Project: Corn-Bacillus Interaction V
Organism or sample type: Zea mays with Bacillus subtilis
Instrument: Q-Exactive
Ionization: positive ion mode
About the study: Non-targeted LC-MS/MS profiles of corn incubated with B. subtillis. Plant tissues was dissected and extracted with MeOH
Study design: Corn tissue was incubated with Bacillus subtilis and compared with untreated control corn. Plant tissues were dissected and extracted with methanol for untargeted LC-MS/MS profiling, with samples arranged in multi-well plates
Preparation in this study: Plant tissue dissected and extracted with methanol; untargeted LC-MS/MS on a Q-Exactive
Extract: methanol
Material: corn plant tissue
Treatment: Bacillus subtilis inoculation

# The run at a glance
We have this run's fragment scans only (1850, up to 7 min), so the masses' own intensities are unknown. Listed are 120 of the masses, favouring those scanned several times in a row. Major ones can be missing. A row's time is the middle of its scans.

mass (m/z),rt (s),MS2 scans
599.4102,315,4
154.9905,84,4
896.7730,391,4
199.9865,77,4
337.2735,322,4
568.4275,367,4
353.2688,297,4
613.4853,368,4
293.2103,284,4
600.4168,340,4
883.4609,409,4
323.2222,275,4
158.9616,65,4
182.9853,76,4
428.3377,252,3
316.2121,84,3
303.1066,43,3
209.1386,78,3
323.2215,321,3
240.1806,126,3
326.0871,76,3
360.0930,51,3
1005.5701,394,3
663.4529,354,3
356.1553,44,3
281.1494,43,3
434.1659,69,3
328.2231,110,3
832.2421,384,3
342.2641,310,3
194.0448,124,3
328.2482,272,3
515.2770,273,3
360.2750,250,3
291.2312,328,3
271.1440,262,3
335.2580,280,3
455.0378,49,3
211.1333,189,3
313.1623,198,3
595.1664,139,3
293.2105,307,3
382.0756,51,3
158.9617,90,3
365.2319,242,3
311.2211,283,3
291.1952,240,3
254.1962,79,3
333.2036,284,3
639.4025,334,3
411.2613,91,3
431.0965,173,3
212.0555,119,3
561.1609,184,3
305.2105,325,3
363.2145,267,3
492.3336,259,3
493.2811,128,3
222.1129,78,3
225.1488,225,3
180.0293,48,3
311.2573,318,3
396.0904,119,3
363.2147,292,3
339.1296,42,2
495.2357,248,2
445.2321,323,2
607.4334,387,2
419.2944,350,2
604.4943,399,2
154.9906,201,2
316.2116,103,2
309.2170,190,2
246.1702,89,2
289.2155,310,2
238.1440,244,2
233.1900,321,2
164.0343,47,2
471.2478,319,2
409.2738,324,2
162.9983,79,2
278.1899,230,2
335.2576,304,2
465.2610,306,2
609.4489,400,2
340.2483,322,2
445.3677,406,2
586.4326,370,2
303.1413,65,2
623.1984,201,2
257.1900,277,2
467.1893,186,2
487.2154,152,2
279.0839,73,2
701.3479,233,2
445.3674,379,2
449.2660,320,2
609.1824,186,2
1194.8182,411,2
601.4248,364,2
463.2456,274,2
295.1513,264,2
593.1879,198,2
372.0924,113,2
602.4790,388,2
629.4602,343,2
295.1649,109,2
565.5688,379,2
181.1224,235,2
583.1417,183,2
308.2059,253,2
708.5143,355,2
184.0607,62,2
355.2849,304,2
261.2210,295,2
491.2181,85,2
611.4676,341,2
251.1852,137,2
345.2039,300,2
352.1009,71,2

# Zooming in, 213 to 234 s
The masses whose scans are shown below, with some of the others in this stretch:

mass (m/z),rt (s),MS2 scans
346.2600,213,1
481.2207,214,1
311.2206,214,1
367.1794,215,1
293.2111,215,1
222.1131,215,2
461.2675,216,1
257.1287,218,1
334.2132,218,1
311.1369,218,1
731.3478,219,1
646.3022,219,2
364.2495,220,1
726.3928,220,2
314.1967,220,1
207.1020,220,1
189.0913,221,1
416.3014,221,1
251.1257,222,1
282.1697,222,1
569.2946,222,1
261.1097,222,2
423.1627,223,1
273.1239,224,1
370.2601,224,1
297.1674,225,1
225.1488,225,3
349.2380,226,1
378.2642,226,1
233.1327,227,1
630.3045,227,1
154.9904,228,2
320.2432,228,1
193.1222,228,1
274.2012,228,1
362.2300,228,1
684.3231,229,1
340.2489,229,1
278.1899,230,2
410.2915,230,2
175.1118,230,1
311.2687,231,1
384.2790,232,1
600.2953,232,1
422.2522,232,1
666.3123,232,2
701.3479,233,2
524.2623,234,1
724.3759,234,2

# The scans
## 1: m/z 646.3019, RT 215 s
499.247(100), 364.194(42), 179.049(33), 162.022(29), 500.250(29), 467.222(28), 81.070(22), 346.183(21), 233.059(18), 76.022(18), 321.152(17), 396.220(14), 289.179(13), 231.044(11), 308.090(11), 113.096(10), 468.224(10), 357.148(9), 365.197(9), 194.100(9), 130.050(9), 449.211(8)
Fragments with one fitting formula: 130.050 C5H8NO3+, 81.070 C6H9+.

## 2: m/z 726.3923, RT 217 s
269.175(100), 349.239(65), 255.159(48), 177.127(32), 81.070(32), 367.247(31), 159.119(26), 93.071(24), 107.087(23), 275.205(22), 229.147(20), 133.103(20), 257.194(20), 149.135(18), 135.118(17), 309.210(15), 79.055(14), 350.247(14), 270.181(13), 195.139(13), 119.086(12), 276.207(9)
Tentative composition C33H60NO16+.
Peaks: 79.055 C6H7+; 81.070 C6H9+; 119.086 C9H11+; 177.127 C12H17O+; 195.139 C12H19O2+; 229.147 C15H19NO+•; 255.159 C14H23O4+; 269.175 C15H25O4+; 309.210 C21H27NO+•; 349.239 C21H33O4+; 350.247 C24H32NO+; 367.247 C21H35O5+

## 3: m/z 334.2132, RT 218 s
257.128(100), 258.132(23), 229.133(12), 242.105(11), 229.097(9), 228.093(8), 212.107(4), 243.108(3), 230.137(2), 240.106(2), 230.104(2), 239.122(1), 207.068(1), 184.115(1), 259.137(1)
Tentative composition C18H28N3O3+.
Peaks: 229.133 C14H17N2O+; 257.128 C15H17N2O2+

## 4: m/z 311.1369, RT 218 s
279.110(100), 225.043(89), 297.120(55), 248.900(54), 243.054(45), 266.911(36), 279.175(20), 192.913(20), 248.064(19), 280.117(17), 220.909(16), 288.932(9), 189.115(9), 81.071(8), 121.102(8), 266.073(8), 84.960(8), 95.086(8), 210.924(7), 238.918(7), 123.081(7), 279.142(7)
Ion formula C16H20N2NaO3+; adduct and structure open. Another ion of the same compound would help confirm this.

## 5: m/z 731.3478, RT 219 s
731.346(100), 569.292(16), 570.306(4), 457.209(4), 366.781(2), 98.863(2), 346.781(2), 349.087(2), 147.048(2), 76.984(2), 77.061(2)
Tentative composition C33H56NaO16+. Another ion of the same compound would help confirm this.
Peaks: 349.087 C24H13O3+; 457.209 C22H33O10+; 569.292 C27H46NaO11+; 570.306 C29H46O11+•; 731.346 precursor

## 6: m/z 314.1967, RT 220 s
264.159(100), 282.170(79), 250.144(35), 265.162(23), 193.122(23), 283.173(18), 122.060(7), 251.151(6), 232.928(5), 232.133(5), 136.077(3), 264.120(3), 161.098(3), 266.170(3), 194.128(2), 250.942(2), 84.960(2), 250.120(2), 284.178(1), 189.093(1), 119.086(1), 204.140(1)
Tentative composition C16H28NO5+.
Peaks: 122.060 C7H8NO+; 193.122 C12H17O2+; 232.133 C14H18NO2+; 250.144 C14H20NO3+; 264.159 C15H22NO3+; 282.170 C15H24NO4+ (CH4O lost)

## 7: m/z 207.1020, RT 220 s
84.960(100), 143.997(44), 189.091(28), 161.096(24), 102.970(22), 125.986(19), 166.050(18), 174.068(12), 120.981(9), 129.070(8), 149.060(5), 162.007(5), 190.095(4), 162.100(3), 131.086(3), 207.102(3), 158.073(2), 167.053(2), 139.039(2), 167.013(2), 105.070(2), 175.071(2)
Tentative composition C12H15O3+. Much of the strong signal is not assigned to this ion.

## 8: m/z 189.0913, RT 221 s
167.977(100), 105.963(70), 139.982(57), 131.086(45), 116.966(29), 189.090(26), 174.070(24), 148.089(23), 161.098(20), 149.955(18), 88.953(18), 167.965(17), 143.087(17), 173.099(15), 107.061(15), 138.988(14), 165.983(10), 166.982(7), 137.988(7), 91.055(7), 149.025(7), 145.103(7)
Ion formula C12H13O2+; adduct and structure open. May be an in-source fragment. Much of the strong signal is not assigned to this ion.

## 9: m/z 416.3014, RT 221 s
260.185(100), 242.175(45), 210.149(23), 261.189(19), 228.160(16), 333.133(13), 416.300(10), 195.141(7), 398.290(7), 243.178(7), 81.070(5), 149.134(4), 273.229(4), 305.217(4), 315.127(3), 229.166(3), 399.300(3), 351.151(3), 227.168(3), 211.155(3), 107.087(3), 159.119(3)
Formula candidates: C22H42NO6+, score 0.83. If right, neutral C22H41NO6, [M+H]+. If C22H42NO6+: fragments: 398.290 C22H40NO5+, 260.185 C13H26NO4+, 242.175 C13H24NO3+, 228.160 C12H22NO3+, 210.149 C12H20NO2+, 81.070 C6H9+.

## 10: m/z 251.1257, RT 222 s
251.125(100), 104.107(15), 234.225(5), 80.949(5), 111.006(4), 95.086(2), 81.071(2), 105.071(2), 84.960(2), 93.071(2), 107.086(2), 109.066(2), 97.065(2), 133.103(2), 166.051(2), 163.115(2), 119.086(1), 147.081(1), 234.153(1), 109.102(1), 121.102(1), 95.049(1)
Ion formula C12H20NaO4+; adduct and structure open. Another ion of the same compound would help confirm this.

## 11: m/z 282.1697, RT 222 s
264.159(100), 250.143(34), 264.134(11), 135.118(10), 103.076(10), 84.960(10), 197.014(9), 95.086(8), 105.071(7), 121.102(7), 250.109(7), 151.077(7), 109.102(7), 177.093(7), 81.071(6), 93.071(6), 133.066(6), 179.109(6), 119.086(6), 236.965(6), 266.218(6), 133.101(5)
C15H24NO4+; most likely C15H23NO4 as [M+H]+. No structure assigned.
Peaks: 81.071 C6H9+; 93.071 C7H9+; 95.086 C7H11+; 103.076 C5H11O2+; 109.102 C8H13+; 119.086 C9H11+; 121.102 C9H13+; 133.101 C10H13+; 250.143 C14H20NO3+ (CH4O lost); 264.134 C15H20O4+•; 264.159 C15H22NO3+ (H2O lost)
Possible structures for C15H23NO4 [M+H]+ (probability): 0.10 ethyl 4-[bis(2-hydroxypropyl)amino]benzoate, CCOC(=O)c1ccc(N(CC(C)O)CC(C)O)cc1; 0.06 CC1CCC2CC(=O)N(C)C3OC4(C)CCC1C23OO4; 0.84 none of these

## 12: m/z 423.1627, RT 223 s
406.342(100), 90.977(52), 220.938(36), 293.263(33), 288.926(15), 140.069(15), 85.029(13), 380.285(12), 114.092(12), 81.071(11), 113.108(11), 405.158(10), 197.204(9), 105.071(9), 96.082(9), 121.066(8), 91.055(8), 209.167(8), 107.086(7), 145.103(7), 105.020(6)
Fragments with one fitting formula: 121.066 C8H9O+, 114.092 C6H12NO+, 113.108 C6H13N2+, 107.086 C8H11+, 105.071 C8H9+, 96.082 C6H10N+, 91.055 C7H7+, 85.029 C4H5O2+, 81.071 C6H9+.

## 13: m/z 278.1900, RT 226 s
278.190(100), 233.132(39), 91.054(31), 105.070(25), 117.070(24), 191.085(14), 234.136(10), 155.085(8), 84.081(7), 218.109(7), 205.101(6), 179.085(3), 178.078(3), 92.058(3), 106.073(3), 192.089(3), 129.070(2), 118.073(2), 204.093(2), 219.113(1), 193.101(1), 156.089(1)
Putatively Amitriptyline (C20H23N, [M+H]+): CN(C)CCC=C1c2ccccc2CCc2ccccc21. Class: Dibenzocycloheptenes.
Peaks: 84.081 C5H10N+; 91.054 C7H7+ benzyl/tropylium; 105.070 C8H9+; 117.070 C9H9+; 129.070 C10H9+; 155.085 C12H11+; 179.085 C14H11+ (C6H13N lost); 191.085 C15H11+ (C5H13N lost); 193.101 C15H13+ (C5H11N lost); 205.101 C16H13+ (C4H11N lost); 218.109 C17H14+•; 233.132 C18H17+ (C2H7N lost); 278.190 precursor

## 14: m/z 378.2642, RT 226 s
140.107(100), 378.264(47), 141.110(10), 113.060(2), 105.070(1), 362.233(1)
Ion formula C22H36NO4+; adduct and structure open.
Peaks: 140.107 C8H14NO+; 378.264 precursor

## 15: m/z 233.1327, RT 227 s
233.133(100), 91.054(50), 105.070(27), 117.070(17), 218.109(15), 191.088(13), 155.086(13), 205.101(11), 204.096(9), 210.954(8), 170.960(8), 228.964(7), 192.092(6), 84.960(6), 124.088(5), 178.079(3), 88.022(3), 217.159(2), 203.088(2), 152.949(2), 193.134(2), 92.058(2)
Ion formula C18H17+; adduct and structure open.
Peaks: 91.054 C7H7+; 105.070 C8H9+; 117.070 C9H9+; 155.086 C12H11+ (C6H6 lost); 205.101 C16H13+ (C2H4 lost); 218.109 C17H14+•; 233.133 precursor

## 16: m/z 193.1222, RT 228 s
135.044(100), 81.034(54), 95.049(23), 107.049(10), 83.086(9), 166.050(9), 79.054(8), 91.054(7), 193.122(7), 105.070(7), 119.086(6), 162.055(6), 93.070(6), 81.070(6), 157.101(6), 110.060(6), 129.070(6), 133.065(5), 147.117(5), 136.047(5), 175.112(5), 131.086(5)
Ion formula C12H17O2+; adduct and structure open. May be an in-source fragment.
Peaks: 79.054 C6H7+; 81.034 C5H5O+; 81.070 C6H9+; 83.086 C6H11+; 91.054 C7H7+; 93.070 C7H9+; 95.049 C6H7O+ (C6H10O lost); 105.070 C8H9+ (C4H8O2 lost); 107.049 C7H7O+ (C5H10O lost); 119.086 C9H11+ (C3H6O2 lost); 129.070 C10H9+; 131.086 C10H11+ (C2H6O2 lost); 133.065 C9H9O+ (C3H8O lost); 135.044 C8H7O2+ (C4H10 lost); 147.117 C11H15+ (CH2O2 lost); 157.101 C12H13+ (2 H2O lost); 175.112 C12H15O+ (H2O lost); 193.122 precursor

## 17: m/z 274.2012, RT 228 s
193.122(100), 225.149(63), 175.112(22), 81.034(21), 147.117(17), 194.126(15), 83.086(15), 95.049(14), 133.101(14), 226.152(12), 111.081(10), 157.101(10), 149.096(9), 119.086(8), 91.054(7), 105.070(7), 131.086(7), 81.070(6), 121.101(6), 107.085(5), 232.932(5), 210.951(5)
C14H28NO4+; most likely C14H24O4 as [M+NH4]+. No structure assigned.
Peaks: 81.034 C5H5O+; 81.070 C6H9+; 83.086 C6H11+; 91.054 C7H7+; 95.049 C6H7O+; 105.070 C8H9+; 107.085 C8H11+; 111.081 C7H11O+; 119.086 C9H11+; 121.101 C9H13+; 131.086 C10H11+; 133.101 C10H13+; 147.117 C11H15+; 149.096 C10H13O+; 157.101 C12H13+; 175.112 C12H15O+; 193.122 C12H17O2+; 225.149 C13H21O3+
Possible structures for C14H24O4 [M+NH4]+ (probability): 0.21 methyl 7-(2-methoxy-5-oxocyclopentyl)heptanoate, COC(=O)CCCCCCC1C(=O)CCC1OC; 0.09 dimethyl (E)-dodec-2-enedioate, COC(=O)C=CCCCCCCCCC(=O)OC; 0.70 none of these

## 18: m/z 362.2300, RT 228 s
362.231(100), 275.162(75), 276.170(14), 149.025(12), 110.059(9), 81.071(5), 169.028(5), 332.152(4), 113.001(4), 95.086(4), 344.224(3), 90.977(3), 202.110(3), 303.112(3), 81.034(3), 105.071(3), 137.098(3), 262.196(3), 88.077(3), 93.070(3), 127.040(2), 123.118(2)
Ion formula C19H33NNaO4+; adduct and structure open. Another ion of the same compound would help confirm this.
Peaks: 81.034 C5H5O+; 81.071 C6H9+; 95.086 C7H11+; 110.059 C6H8NO+; 275.162 C15H24NaO3+ (C4H9NO lost); 362.231 precursor

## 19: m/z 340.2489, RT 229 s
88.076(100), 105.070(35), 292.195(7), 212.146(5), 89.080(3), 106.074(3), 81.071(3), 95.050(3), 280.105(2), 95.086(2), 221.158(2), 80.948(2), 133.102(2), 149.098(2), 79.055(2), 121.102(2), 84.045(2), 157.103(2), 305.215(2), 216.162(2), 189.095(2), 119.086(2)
Ion formula C19H34NO4+; adduct and structure open.
Peaks: 88.076 C4H10NO+; 105.070 C8H9+

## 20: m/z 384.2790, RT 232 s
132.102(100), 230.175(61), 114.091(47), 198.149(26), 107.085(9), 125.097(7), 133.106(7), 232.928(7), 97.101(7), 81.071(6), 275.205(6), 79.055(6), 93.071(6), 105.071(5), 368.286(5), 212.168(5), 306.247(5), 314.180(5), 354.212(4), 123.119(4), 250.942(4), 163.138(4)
Fragments with one fitting formula: 125.097 C8H13O+, 107.085 C8H11+, 97.101 C7H13+, 93.071 C7H9+, 81.071 C6H9+, 79.055 C6H7+.

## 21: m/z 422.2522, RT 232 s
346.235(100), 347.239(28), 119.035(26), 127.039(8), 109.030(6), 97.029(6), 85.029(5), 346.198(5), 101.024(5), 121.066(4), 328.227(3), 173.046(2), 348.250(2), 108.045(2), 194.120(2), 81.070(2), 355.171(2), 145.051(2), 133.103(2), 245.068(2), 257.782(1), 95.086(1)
Tentative composition C21H37NNaO6+. Another ion of the same compound would help confirm this.
Peaks: 85.029 C4H5O2+; 101.024 C4H5O3+; 127.039 C6H7O3+; 346.198 C18H29NNaO4+ (C3H8O2 lost); 346.235 C19H33NNaO3+ (C2H4O3 lost)

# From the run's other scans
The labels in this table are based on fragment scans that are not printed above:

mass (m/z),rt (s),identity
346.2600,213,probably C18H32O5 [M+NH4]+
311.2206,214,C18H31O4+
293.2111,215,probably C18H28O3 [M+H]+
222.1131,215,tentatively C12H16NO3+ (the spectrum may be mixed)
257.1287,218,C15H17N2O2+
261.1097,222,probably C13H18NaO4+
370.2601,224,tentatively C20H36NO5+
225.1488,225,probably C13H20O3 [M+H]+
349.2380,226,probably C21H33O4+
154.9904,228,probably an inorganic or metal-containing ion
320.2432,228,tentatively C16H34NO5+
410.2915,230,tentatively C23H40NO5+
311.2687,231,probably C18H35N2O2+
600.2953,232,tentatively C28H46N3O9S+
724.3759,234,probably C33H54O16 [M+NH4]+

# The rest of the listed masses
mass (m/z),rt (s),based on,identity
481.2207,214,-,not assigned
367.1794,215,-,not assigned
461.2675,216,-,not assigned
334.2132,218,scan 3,tentatively C18H28N3O3+
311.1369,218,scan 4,probably C16H20N2NaO3+
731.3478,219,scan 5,tentatively C33H56NaO16+
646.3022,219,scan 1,not assigned
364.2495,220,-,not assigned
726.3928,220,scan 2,tentatively C33H60NO16+
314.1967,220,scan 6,tentatively C16H28NO5+
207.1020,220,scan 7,tentatively C12H15O3+ (the spectrum may be mixed)
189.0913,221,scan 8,probably C12H13O2+ (the spectrum may be mixed)
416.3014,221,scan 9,not assigned
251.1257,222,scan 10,probably C12H20NaO4+
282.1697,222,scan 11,probably C15H23NO4 [M+H]+
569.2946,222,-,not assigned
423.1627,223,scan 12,not assigned
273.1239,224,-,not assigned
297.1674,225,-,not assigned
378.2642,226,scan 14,C22H36NO4+
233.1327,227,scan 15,C18H17+
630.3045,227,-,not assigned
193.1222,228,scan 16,C12H17O2+
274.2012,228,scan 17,probably C14H24O4 [M+NH4]+
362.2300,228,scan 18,probably C19H33NNaO4+
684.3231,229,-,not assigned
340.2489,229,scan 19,C19H34NO4+
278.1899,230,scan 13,"putatively Amitriptyline, C20H23N [M+H]+"
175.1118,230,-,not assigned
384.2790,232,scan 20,not assigned
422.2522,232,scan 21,tentatively C21H37NNaO6+
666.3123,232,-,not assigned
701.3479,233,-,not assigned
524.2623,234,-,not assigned